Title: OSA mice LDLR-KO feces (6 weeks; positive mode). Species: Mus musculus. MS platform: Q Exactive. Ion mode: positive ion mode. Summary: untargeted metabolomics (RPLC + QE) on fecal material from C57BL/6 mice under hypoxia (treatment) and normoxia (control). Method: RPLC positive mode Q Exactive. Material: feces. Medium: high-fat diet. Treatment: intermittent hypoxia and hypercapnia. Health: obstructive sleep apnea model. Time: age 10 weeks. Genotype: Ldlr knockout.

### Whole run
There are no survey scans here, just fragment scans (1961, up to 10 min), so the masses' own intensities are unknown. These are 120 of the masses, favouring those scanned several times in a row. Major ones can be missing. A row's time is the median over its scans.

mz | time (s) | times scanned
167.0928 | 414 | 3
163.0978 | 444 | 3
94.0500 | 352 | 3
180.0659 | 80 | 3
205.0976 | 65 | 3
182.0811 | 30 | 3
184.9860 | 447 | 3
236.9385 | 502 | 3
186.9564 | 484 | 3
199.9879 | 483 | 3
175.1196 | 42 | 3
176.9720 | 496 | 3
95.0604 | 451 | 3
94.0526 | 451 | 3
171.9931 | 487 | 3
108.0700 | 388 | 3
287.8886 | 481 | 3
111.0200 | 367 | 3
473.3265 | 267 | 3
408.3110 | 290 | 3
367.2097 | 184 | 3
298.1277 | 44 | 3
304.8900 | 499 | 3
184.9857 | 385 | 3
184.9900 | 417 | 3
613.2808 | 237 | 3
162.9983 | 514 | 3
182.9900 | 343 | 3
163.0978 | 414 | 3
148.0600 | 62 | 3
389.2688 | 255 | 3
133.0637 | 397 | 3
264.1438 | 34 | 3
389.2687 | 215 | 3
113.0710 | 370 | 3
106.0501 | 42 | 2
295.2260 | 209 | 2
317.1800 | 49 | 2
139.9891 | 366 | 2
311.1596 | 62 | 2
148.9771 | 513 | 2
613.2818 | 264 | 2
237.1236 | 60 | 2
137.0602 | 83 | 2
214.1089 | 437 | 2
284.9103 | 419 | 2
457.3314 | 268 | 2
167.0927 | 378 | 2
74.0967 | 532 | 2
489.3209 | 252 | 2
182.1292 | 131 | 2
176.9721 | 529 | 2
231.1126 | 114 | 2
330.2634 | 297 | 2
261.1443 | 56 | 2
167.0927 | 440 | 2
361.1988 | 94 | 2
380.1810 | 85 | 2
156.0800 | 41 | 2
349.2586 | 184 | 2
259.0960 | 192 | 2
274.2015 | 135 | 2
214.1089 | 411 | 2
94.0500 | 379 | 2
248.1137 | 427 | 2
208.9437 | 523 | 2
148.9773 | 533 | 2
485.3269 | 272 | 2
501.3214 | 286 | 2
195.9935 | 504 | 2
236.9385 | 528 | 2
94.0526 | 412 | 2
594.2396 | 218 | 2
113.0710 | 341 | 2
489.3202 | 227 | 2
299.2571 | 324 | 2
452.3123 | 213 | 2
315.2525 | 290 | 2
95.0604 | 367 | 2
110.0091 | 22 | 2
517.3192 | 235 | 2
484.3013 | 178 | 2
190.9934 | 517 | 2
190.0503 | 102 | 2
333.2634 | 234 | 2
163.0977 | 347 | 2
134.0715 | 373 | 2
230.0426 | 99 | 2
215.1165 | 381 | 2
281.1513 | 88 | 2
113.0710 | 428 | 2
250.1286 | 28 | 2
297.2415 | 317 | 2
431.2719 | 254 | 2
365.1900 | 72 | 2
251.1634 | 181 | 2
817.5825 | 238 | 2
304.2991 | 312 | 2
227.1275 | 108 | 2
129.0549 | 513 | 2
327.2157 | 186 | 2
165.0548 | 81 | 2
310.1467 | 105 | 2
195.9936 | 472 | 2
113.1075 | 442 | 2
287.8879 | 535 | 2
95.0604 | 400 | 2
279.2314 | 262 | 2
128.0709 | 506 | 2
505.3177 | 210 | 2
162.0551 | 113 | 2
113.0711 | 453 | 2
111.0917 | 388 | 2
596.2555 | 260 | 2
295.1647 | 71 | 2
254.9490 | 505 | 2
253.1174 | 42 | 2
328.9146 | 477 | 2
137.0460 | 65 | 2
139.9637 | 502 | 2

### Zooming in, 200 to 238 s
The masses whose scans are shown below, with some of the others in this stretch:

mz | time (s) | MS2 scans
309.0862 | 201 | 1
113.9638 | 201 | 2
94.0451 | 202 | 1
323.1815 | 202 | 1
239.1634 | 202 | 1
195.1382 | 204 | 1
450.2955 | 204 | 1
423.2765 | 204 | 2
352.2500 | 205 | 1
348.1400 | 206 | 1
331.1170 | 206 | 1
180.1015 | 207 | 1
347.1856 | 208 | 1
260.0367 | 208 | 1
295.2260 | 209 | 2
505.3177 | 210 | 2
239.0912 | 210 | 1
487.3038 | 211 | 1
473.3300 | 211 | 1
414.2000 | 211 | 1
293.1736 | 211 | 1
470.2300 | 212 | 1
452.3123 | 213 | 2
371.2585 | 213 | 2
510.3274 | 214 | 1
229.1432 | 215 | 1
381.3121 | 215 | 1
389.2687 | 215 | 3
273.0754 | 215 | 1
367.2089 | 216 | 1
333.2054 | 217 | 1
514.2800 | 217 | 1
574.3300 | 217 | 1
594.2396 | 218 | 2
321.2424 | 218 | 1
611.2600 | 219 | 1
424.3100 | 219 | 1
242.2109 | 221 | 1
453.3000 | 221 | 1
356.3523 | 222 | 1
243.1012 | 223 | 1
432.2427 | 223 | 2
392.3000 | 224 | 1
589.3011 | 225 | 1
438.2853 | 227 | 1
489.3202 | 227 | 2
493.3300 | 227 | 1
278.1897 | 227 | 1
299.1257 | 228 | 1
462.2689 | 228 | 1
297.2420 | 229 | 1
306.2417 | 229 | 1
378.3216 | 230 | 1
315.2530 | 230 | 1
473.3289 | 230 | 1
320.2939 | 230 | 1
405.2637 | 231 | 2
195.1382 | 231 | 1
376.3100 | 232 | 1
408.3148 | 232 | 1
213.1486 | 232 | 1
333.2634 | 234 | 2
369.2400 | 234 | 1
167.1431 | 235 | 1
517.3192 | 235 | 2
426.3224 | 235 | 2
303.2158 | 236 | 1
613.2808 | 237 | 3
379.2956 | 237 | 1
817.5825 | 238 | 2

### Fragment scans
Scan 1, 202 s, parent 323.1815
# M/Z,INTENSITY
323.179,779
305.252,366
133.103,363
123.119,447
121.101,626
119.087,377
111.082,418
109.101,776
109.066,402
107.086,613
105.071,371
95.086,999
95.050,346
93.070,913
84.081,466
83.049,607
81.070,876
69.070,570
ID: Low-mass fragments fit 111.082 C7H11O+, 109.101 C8H13+, 109.066 C7H9O+, 107.086 C8H11+, 105.071 C8H9+, 95.086 C7H11+, 95.050 C6H7O+, 93.070 C7H9+, 84.081 C5H10N+, 81.070 C6H9+, 69.070 C5H9+. Commonly read as 84.081 (lysine or pipecolate immonium), though other structures fit.

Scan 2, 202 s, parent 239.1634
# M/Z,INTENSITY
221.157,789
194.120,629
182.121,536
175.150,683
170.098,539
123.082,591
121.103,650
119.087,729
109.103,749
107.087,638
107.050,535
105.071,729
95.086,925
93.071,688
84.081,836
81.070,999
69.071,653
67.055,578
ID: Low-mass fragments fit 107.050 C7H7O+, 105.071 C8H9+, 95.086 C7H11+, 93.071 C7H9+, 81.070 C6H9+, 69.071 C5H9+, 67.055 C5H7+.

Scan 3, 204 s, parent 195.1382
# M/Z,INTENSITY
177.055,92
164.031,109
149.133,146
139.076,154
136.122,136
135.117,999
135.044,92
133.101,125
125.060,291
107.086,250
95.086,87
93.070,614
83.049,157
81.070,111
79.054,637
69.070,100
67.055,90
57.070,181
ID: Composition C12H19O2+; not identified further.
Peak formulas, by exact mass:
- m/z 149.133 C11H17+ loss of CH2O2
- m/z 139.076 C8H11O2+ loss of C4H8
- m/z 135.117 C10H15+ loss of C2H4O2
- m/z 133.101 C10H13+ loss of C2H6O2
- m/z 125.060 C7H9O2+ loss of C5H10
- m/z 107.086 C8H11+ loss of C4H8O2
- m/z 95.086 C7H11+
- m/z 93.070 C7H9+
- m/z 83.049 C5H7O+
- m/z 81.070 C6H9+
- m/z 79.054 C6H7+
- m/z 69.070 C5H9+
- m/z 67.055 C5H7+
- m/z 57.070 C4H9+

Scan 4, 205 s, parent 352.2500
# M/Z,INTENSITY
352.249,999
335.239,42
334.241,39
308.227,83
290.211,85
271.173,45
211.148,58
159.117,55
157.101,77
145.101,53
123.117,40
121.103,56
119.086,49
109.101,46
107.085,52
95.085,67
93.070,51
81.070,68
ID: Composition C20H34NO4+; not identified further.
Peak formulas, by exact mass:
- m/z 352.249 precursor
- m/z 290.211 C18H28NO2+ loss of C2H6O2
- m/z 159.117 C12H15+
- m/z 157.101 C12H13+
- m/z 145.101 C11H13+
- m/z 123.117 C9H15+
- m/z 119.086 C9H11+
- m/z 109.101 C8H13+
- m/z 107.085 C8H11+
- m/z 95.085 C7H11+
- m/z 93.070 C7H9+
- m/z 81.070 C6H9+

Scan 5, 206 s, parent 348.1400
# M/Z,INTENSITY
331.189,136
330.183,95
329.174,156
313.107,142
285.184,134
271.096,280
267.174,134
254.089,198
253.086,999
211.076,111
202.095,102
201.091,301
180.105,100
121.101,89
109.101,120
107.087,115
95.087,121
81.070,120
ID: Low-mass fragments fit 109.101 C8H13+, 107.087 C8H11+, 95.087 C7H11+, 81.070 C6H9+.

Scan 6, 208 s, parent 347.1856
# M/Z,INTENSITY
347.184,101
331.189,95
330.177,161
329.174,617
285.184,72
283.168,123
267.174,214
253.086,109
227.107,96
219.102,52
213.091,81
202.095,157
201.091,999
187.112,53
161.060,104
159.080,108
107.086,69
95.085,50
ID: Composition C20H27O5+; not identified further.
Peak formulas, by exact mass:
- m/z 347.184 precursor
- m/z 329.174 C20H25O4+ loss of H2O
- m/z 285.184 C19H25O2+ loss of CH2O3
- m/z 283.168 C19H23O2+ loss of CH2O2 + H2O
- m/z 267.174 C19H23O+ loss of CH4O4
- m/z 227.107 C15H15O2+
- m/z 219.102 C13H15O3+
- m/z 213.091 C14H13O2+
- m/z 201.091 C13H13O2+
- m/z 187.112 C13H15O+
- m/z 161.060 C10H9O2+
- m/z 159.080 C11H11O+
- m/z 107.086 C8H11+
- m/z 95.085 C7H11+

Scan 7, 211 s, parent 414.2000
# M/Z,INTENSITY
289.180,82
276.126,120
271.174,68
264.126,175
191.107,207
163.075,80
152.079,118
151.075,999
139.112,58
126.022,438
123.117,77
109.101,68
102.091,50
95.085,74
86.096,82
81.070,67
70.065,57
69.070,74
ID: Low-mass fragments fit 123.117 C9H15+, 109.101 C8H13+, 95.085 C7H11+, 86.096 C5H12N+, 81.070 C6H9+, 70.065 C4H8N+, 69.070 C5H9+.

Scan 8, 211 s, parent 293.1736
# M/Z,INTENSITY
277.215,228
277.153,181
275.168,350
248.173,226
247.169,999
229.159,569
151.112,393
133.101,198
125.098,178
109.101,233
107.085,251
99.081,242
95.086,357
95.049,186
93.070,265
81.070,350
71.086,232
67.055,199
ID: C17H25O4+; most likely C17H24O4 as [M+H]+. No structure assigned.
Peak formulas, by exact mass:
- m/z 247.169 C16H23O2+ loss of CH2O2
- m/z 229.159 C16H21O+ loss of CH2O2 + H2O
- m/z 151.112 C10H15O+
- m/z 133.101 C10H13+
- m/z 109.101 C8H13+
- m/z 107.085 C8H11+
- m/z 99.081 C6H11O+
- m/z 95.086 C7H11+
- m/z 95.049 C6H7O+
- m/z 93.070 C7H9+
- m/z 81.070 C6H9+
- m/z 71.086 C5H11+
- m/z 67.055 C5H7+
Ranked candidates for C17H24O4 [M+H]+:
- Aquilarabietic acid K, CC1(C(=O)O)CCCC2(C)C3CCC(=O)CC3C(=O)CC12 0.40
- CC1(C(=O)O)CCCC2(C)C1CCC13OC1C(=O)CCC23 0.06
- CC1(C(=O)O)CCCC2(C)C1CCC1=CC(=O)CCC12O 0.05
- something else 0.49

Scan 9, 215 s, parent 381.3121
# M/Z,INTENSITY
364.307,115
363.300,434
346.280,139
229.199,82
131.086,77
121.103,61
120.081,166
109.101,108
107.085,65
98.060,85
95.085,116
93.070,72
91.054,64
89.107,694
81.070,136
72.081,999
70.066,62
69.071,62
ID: C22H41N2O3+; most likely C22H40N2O3 as [M+H]+. No structure assigned.
Peak formulas, by exact mass:
- m/z 364.307 C22H40N2O2+•
- m/z 363.300 C22H39N2O2+ loss of H2O
- m/z 131.086 C10H11+
- m/z 120.081 C8H10N+
- m/z 109.101 C8H13+
- m/z 107.085 C8H11+
- m/z 98.060 C5H8NO+
- m/z 95.085 C7H11+
- m/z 93.070 C7H9+
- m/z 91.054 C7H7+
- m/z 89.107 C4H13N2+
- m/z 81.070 C6H9+
- m/z 72.081 C4H10N+
- m/z 70.066 C4H8N+
- m/z 69.071 C5H9+
Ranked candidates for C22H40N2O3 [M+H]+:
- CCCCCC(O)C=CC1CCC(=O)C1CCCCC(=O)NCCCCN (in silico) 0.11
- something else 0.89

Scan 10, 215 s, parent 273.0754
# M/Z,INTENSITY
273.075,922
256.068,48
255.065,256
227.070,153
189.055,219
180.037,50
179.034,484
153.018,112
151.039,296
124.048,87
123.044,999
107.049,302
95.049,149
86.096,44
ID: Tentatively BIDD:ER0071, O=C1c2c(O)cc(O)cc2OCC1c1ccc(O)cc1 (C15H12O5, [M+H]+).
Peak formulas, by exact mass:
- m/z 273.075 precursor
- m/z 255.065 C15H11O4+ loss of H2O
- m/z 227.070 C14H11O3+ loss of CH2O2
- m/z 189.055 C11H9O3+ loss of C4H4O2
- m/z 179.034 C9H7O4+ loss of C6H6O
- m/z 153.018 C7H5O4+
- m/z 151.039 C8H7O3+
- m/z 123.044 C7H7O2+
- m/z 107.049 C7H7O+
- m/z 95.049 C6H7O+
Ranked candidates for C15H12O5 [M+H]+:
- BIDD:ER0071, O=C1c2c(O)cc(O)cc2OCC1c1ccc(O)cc1 0.52
- 6-Hydroxydihydrodaidzein, O=C1c2cc(O)c(O)cc2OCC1c1ccc(O)cc1 0.18
- 8-Hydroxydihydrodaidzein, O=C1c2ccc(O)c(O)c2OCC1c1ccc(O)cc1 0.05
- 7,8-dihydroxy-3-(4-hydroxyphenyl)-3,4-dihydrochromen-2-one, O=C1Oc2c(ccc(O)c2O)CC1c1ccc(O)cc1 0.04
- something else 0.21

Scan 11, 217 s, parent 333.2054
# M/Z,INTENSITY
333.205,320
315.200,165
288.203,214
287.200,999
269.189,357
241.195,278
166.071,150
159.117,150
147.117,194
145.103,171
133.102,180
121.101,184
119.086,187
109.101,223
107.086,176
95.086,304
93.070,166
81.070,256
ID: C20H29O4+; most likely C20H28O4 as [M+H]+. No structure assigned.
Peak formulas, by exact mass:
- m/z 333.205 precursor
- m/z 287.200 C19H27O2+ loss of CH2O2
- m/z 269.189 C19H25O+ loss of CH2O2 + H2O
- m/z 241.195 C18H25+ loss of C2H4O4
- m/z 159.117 C12H15+
- m/z 147.117 C11H15+
- m/z 133.102 C10H13+
- m/z 119.086 C9H11+
- m/z 109.101 C8H13+
- m/z 107.086 C8H11+
- m/z 95.086 C7H11+
- m/z 93.070 C7H9+
- m/z 81.070 C6H9+

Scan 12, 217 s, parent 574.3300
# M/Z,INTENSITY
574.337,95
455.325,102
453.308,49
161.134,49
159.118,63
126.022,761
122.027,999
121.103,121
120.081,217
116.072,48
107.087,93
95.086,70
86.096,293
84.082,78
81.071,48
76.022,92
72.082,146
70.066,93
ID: Low-mass fragments fit 159.118 C12H15+, 120.081 C8H10N+, 107.087 C8H11+, 95.086 C7H11+, 86.096 C5H12N+, 84.082 C5H10N+, 72.082 C4H10N+, 70.066 C4H8N+. Commonly read as 120.081 (phenylalanine immonium), 86.096 (leucine or isoleucine immonium), though other structures fit.

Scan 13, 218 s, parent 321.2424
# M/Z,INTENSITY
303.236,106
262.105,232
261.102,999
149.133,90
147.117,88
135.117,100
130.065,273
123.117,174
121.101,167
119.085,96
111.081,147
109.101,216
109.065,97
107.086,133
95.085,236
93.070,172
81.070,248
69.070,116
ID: Composition C20H33O3+; not identified further.

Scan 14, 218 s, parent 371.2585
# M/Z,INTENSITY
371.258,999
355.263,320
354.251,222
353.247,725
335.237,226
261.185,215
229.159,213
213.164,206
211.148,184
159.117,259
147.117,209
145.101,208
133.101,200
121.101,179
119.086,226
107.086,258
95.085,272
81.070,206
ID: Composition C24H35O3+; not identified further. Possibly formed in the source.
Peak formulas, by exact mass:
- m/z 371.258 precursor
- m/z 353.247 C24H33O2+ loss of H2O
- m/z 335.237 C24H31O+ loss of 2 H2O
- m/z 261.185 C17H25O2+
- m/z 229.159 C16H21O+
- m/z 213.164 C16H21+
- m/z 211.148 C16H19+
- m/z 159.117 C12H15+
- m/z 147.117 C11H15+
- m/z 145.101 C11H13+
- m/z 133.101 C10H13+
- m/z 119.086 C9H11+
- m/z 107.086 C8H11+
- m/z 95.085 C7H11+
- m/z 81.070 C6H9+

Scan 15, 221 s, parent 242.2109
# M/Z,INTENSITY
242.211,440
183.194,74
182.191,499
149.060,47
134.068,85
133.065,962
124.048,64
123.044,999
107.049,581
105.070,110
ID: C14H28NO2+; most likely C14H27NO2 as [M+H]+. No structure assigned.

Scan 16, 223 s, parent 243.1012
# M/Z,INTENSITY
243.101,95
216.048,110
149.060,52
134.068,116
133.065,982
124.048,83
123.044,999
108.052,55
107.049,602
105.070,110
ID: Putatively Equol (C15H14O3, [M+H]+): Oc1ccc(C2COc3cc(O)ccc3C2)cc1.
Peak formulas, by exact mass:
- m/z 243.101 precursor
- m/z 149.060 C9H9O2+ from *C1COc2cc(O)ccc2C1
- m/z 133.065 C9H9O+
- m/z 123.044 C7H7O2+
- m/z 107.049 C7H7O+ hydroxybenzyl
- m/z 105.070 C8H9+

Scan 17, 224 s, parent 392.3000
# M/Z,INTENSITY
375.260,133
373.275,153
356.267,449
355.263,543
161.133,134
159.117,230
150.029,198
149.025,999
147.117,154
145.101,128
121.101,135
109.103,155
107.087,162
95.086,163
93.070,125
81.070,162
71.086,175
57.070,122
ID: Low-mass fragments fit 161.133 C12H17+, 159.117 C12H15+, 147.117 C11H15+, 145.101 C11H13+, 109.103 C8H13+, 107.087 C8H11+, 95.086 C7H11+, 93.070 C7H9+, 81.070 C6H9+, 71.086 C5H11+, 57.070 C4H9+.

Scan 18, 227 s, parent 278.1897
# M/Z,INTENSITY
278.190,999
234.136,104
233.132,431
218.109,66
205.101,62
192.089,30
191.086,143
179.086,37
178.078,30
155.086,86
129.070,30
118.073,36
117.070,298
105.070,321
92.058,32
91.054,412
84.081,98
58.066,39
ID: Amitriptyline, C20H23N, [M+H]+, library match (level 2). SMILES CN(C)CCC=C1c2ccccc2CCc2ccccc21.
Peak formulas, by exact mass:
- m/z 278.190 precursor
- m/z 233.132 C18H17+ loss of C2H7N
- m/z 218.109 C17H14+•
- m/z 205.101 C16H13+ from *C=C1c2ccccc2CCc2ccccc21
- m/z 191.086 C15H11+ loss of C5H13N
- m/z 179.086 C14H11+ loss of C6H13N
- m/z 155.086 C12H11+
- m/z 129.070 C10H9+
- m/z 117.070 C9H9+
- m/z 105.070 C8H9+
- m/z 91.054 C7H7+ benzyl/tropylium
- m/z 84.081 C5H10N+
- m/z 58.066 C3H8N+ dimethyliminium

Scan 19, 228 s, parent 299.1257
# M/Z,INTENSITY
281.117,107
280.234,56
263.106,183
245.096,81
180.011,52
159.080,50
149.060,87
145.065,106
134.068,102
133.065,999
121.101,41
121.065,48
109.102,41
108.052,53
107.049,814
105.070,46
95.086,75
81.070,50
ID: C18H18O4, [M+H]+: Enterolactone or an isomer (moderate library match). O=C1OCC(Cc2cccc(O)c2)C1Cc1cccc(O)c1.
Peak formulas, by exact mass:
- m/z 281.117 C18H17O3+ loss of H2O
- m/z 263.106 C18H15O2+ loss of 2 H2O
- m/z 245.096 C18H13O+ loss of 3 H2O
- m/z 159.080 C11H11O+
- m/z 149.060 C9H9O2+
- m/z 145.065 C10H9O+
- m/z 133.065 C9H9O+
- m/z 121.065 C8H9O+
- m/z 107.049 C7H7O+
- m/z 105.070 C8H9+

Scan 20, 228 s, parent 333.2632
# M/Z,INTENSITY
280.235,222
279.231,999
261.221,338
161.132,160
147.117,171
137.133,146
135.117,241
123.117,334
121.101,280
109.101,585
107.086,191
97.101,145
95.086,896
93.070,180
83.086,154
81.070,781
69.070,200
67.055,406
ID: C18H37O5+; most likely C18H36O5 as [M+H]+. No structure assigned. Class: Fatty Acyls.
Peak formulas, by exact mass:
- m/z 279.231 C18H31O2+ loss of 3 H2O
- m/z 261.221 C18H29O+
- m/z 161.132 C12H17+
- m/z 147.117 C11H15+
- m/z 137.133 C10H17+
- m/z 135.117 C10H15+
- m/z 123.117 C9H15+
- m/z 109.101 C8H13+
- m/z 107.086 C8H11+
- m/z 97.101 C7H13+
- m/z 95.086 C7H11+
- m/z 93.070 C7H9+
- m/z 83.086 C6H11+
- m/z 81.070 C6H9+
- m/z 69.070 C5H9+
- m/z 67.055 C5H7+
Ranked candidates for C18H36O5 [M+H]+:
- CCCCCC(O)C(O)CC(O)CCCCCCCCC(=O)O (in silico) 0.05
- 9,10,13-trihydroxystearic acid, CCCCCC(O)CCC(O)C(O)CCCCCCCC(=O)O 0.04
- 9,12,13-trihydroxyoctadecanoic acid, CCCCCC(O)C(O)CCC(O)CCCCCCCC(=O)O (in silico) 0.03
- something else 0.88

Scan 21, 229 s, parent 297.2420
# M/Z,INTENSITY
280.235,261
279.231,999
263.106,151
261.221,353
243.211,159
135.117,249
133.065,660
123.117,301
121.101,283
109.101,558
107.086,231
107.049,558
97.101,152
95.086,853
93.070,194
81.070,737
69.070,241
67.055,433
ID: Elutes with scan 20, and the two masses fit one molecule, C18H36O5, as [M+H]+ there and [M+H-2H2O]+ here. That would make the ion C18H33O3+.
Peak formulas, by exact mass:
- m/z 279.231 C18H31O2+ loss of H2O
- m/z 261.221 C18H29O+ loss of 2 H2O
- m/z 243.211 C18H27+ loss of 3 H2O
- m/z 135.117 C10H15+
- m/z 133.065 C9H9O+
- m/z 123.117 C9H15+
- m/z 109.101 C8H13+
- m/z 107.086 C8H11+
- m/z 107.049 C7H7O+
- m/z 97.101 C7H13+
- m/z 95.086 C7H11+
- m/z 93.070 C7H9+
- m/z 81.070 C6H9+
- m/z 69.070 C5H9+
- m/z 67.055 C5H7+

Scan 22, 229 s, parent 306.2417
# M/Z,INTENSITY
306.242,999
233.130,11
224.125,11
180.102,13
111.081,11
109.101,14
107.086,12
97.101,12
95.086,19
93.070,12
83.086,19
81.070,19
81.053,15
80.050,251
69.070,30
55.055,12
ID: Composition C19H32NO2+; not identified further.
Peak formulas, by exact mass:
- m/z 306.242 precursor
- m/z 180.102 C10H14NO2+
- m/z 111.081 C7H11O+
- m/z 109.101 C8H13+
- m/z 107.086 C8H11+
- m/z 97.101 C7H13+
- m/z 95.086 C7H11+
- m/z 93.070 C7H9+
- m/z 83.086 C6H11+
- m/z 81.070 C6H9+
- m/z 80.050 C5H6N+
- m/z 69.070 C5H9+
- m/z 55.055 C4H7+

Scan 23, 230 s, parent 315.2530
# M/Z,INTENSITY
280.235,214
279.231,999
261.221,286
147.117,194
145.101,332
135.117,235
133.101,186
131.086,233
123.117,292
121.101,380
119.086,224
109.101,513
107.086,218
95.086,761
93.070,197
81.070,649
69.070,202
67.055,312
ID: Comes out with scan 20, and the two masses fit one molecule, C18H36O5, as [M+H]+ there and [M+H-H2O]+ here. Without that clue: A weak lead: FA 18:1;O2, C18H34O4, [M+H]+.
Peak formulas, by exact mass:
- m/z 279.231 C18H31O2+ loss of 2 H2O
- m/z 261.221 C18H29O+ loss of 3 H2O
- m/z 147.117 C11H15+
- m/z 145.101 C11H13+
- m/z 135.117 C10H15+
- m/z 133.101 C10H13+
- m/z 131.086 C10H11+
- m/z 123.117 C9H15+
- m/z 119.086 C9H11+
- m/z 109.101 C8H13+
- m/z 107.086 C8H11+
- m/z 95.086 C7H11+
- m/z 93.070 C7H9+
- m/z 81.070 C6H9+
- m/z 69.070 C5H9+
- m/z 67.055 C5H7+

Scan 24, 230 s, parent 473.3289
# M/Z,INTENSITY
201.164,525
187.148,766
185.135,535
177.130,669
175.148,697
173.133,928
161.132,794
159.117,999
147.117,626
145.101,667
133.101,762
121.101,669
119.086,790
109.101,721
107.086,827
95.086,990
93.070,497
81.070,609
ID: Composition C29H45O5+; not identified further.
Peak formulas, by exact mass:
- m/z 201.164 C15H21+
- m/z 187.148 C14H19+
- m/z 175.148 C13H19+
- m/z 173.133 C13H17+
- m/z 161.132 C12H17+
- m/z 159.117 C12H15+
- m/z 147.117 C11H15+
- m/z 145.101 C11H13+
- m/z 133.101 C10H13+
- m/z 119.086 C9H11+
- m/z 109.101 C8H13+
- m/z 107.086 C8H11+
- m/z 95.086 C7H11+
- m/z 93.070 C7H9+
- m/z 81.070 C6H9+

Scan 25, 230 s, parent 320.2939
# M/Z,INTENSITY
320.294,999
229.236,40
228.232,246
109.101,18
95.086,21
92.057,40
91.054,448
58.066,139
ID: C21H38NO+; most likely C21H38NO as [M]+. No structure assigned.
Peak formulas, by exact mass:
- m/z 320.294 precursor
- m/z 228.232 C14H30NO+ loss of C7H8
- m/z 109.101 C8H13+
- m/z 95.086 C7H11+
- m/z 91.054 C7H7+
- m/z 58.066 C3H8N+
Ranked candidates for C21H38NO [M]+:
- benzyl-(12-hydroxydodecyl)-dimethylazanium, C[N+](C)(CCCCCCCCCCCCO)Cc1ccccc1 0.49
- benzyl-(11-hydroxydodecyl)-dimethylazanium, CC(O)CCCCCCCCCC[N+](C)(C)Cc1ccccc1 0.08
- benzyl-(2-hydroxydodecyl)-dimethylazanium, CCCCCCCCCCC(O)C[N+](C)(C)Cc1ccccc1 0.05
- something else 0.38

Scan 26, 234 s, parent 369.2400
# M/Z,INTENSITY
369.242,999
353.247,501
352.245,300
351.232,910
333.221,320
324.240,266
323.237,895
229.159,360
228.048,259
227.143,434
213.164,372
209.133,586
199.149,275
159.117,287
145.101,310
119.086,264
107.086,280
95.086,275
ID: Composition C24H33O3+; not identified further.
Peak formulas, by exact mass:
- m/z 369.242 precursor
- m/z 351.232 C24H31O2+ loss of H2O
- m/z 333.221 C24H29O+ loss of 2 H2O
- m/z 323.237 C23H31O+ loss of CH2O2
- m/z 229.159 C16H21O+
- m/z 227.143 C16H19O+
- m/z 213.164 C16H21+
- m/z 209.133 C16H17+
- m/z 199.149 C15H19+
- m/z 159.117 C12H15+
- m/z 145.101 C11H13+
- m/z 119.086 C9H11+
- m/z 107.086 C8H11+
- m/z 95.086 C7H11+

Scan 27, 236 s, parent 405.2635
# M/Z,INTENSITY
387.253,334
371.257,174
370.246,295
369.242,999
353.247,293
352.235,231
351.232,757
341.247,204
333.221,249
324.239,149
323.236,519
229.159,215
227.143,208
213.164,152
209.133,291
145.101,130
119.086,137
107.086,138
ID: Level 3: C24H36O5 | [M+H]+ | 3a-7,12-diketo-cholanic-acid or isomer | CC(CCC(=O)O)C1CCC2C3C(=O)CC4CC(O)CCC4(C)C3CC(=O)C12C.
Peak formulas, by exact mass:
- m/z 387.253 C24H35O4+ loss of H2O
- m/z 369.242 C24H33O3+ loss of 2 H2O
- m/z 351.232 C24H31O2+ loss of 3 H2O
- m/z 341.247 C23H33O2+ loss of CH2O2 + H2O
- m/z 323.236 C23H31O+
- m/z 229.159 C16H21O+
- m/z 227.143 C16H19O+
- m/z 209.133 C16H17+
- m/z 145.101 C11H13+
- m/z 119.086 C9H11+
- m/z 107.086 C8H11+

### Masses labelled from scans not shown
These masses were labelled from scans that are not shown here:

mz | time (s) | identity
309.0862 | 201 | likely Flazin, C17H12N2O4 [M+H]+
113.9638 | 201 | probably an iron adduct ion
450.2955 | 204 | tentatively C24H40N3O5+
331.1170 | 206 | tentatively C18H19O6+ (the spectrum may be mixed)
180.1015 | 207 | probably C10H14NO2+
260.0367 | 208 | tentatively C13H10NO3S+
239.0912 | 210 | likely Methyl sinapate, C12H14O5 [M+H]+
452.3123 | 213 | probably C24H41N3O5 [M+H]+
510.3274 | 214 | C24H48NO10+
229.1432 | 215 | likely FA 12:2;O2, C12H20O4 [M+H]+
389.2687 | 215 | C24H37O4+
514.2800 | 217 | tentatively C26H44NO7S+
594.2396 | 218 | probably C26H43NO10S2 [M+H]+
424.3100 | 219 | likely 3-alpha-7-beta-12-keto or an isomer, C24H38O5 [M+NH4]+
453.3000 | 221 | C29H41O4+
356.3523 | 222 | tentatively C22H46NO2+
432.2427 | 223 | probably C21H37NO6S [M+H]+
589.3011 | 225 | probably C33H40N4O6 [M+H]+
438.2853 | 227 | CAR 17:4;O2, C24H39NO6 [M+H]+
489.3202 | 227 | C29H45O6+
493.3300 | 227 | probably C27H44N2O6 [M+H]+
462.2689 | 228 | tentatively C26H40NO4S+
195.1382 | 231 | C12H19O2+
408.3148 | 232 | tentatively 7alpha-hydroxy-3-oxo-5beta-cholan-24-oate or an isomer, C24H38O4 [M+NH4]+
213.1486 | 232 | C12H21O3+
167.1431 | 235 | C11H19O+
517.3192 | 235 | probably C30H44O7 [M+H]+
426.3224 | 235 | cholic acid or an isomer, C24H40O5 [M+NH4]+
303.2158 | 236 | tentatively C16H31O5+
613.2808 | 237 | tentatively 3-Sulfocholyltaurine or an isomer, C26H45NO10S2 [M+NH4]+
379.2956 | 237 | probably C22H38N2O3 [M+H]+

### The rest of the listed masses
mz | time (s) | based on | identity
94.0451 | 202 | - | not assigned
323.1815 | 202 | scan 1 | not assigned
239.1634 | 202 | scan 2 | not assigned
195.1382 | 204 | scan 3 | C12H19O2+
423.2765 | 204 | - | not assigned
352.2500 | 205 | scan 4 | C20H34NO4+
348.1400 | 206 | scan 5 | not assigned
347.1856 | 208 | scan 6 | C20H27O5+
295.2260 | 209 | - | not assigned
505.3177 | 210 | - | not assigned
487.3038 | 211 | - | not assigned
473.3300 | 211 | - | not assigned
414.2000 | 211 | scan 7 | not assigned
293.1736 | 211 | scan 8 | probably C17H24O4 [M+H]+
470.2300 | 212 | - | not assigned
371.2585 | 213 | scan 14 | C24H35O3+
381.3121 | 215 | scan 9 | probably C22H40N2O3 [M+H]+
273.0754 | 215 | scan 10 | tentatively BIDD:ER0071, C15H12O5 [M+H]+
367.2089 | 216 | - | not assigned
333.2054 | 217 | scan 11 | probably C20H28O4 [M+H]+
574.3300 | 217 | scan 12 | not assigned
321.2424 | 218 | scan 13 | probably C20H33O3+
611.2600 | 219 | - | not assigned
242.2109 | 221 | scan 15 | probably C14H27NO2 [M+H]+
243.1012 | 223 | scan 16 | putatively Equol, C15H14O3 [M+H]+
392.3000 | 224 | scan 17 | not assigned
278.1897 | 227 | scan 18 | putatively Amitriptyline, C20H23N [M+H]+
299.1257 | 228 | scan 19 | tentatively Enterolactone or an isomer, C18H18O4 [M+H]+
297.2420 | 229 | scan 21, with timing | probably [M+H-H2O]+ of the molecule that gives 315.2530 (tentatively FA 18:1;O2)
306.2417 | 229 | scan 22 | C19H32NO2+
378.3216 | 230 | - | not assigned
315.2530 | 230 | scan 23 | tentatively FA 18:1;O2, C18H34O4 [M+H]+
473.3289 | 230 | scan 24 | C29H45O5+
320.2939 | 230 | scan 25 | probably C21H38NO [M]+
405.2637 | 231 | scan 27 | tentatively 3a-7,12-diketo-cholanic-acid or an isomer, C24H36O5 [M+H]+
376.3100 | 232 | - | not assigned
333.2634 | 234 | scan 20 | probably C18H36O5 [M+H]+
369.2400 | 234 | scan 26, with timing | probably [M+H-2H2O]+ of the molecule that gives 405.2637 (tentatively 3a-7,12-diketo-cholanic-acid or an isomer)
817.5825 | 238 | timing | probably [2M+H]+ of the molecule that gives 426.3224 (cholic acid or an isomer)

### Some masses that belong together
- At 230 s, 2 masses probably come from one molecule, tentatively FA 18:1;O2 (C18H34O4): 315.2530 [M+H]+ and 297.2420 [M+H-H2O]+.
- At 231 s, 2 masses probably come from one molecule, tentatively 3a-7,12-diketo-cholanic-acid or an isomer (C24H36O5): 405.2637 [M+H]+ and 369.2400 [M+H-2H2O]+.
- At 235 s, 2 masses probably come from one molecule, cholic acid or an isomer (C24H40O5): 426.3224 [M+NH4]+ and 817.5825 [2M+H]+.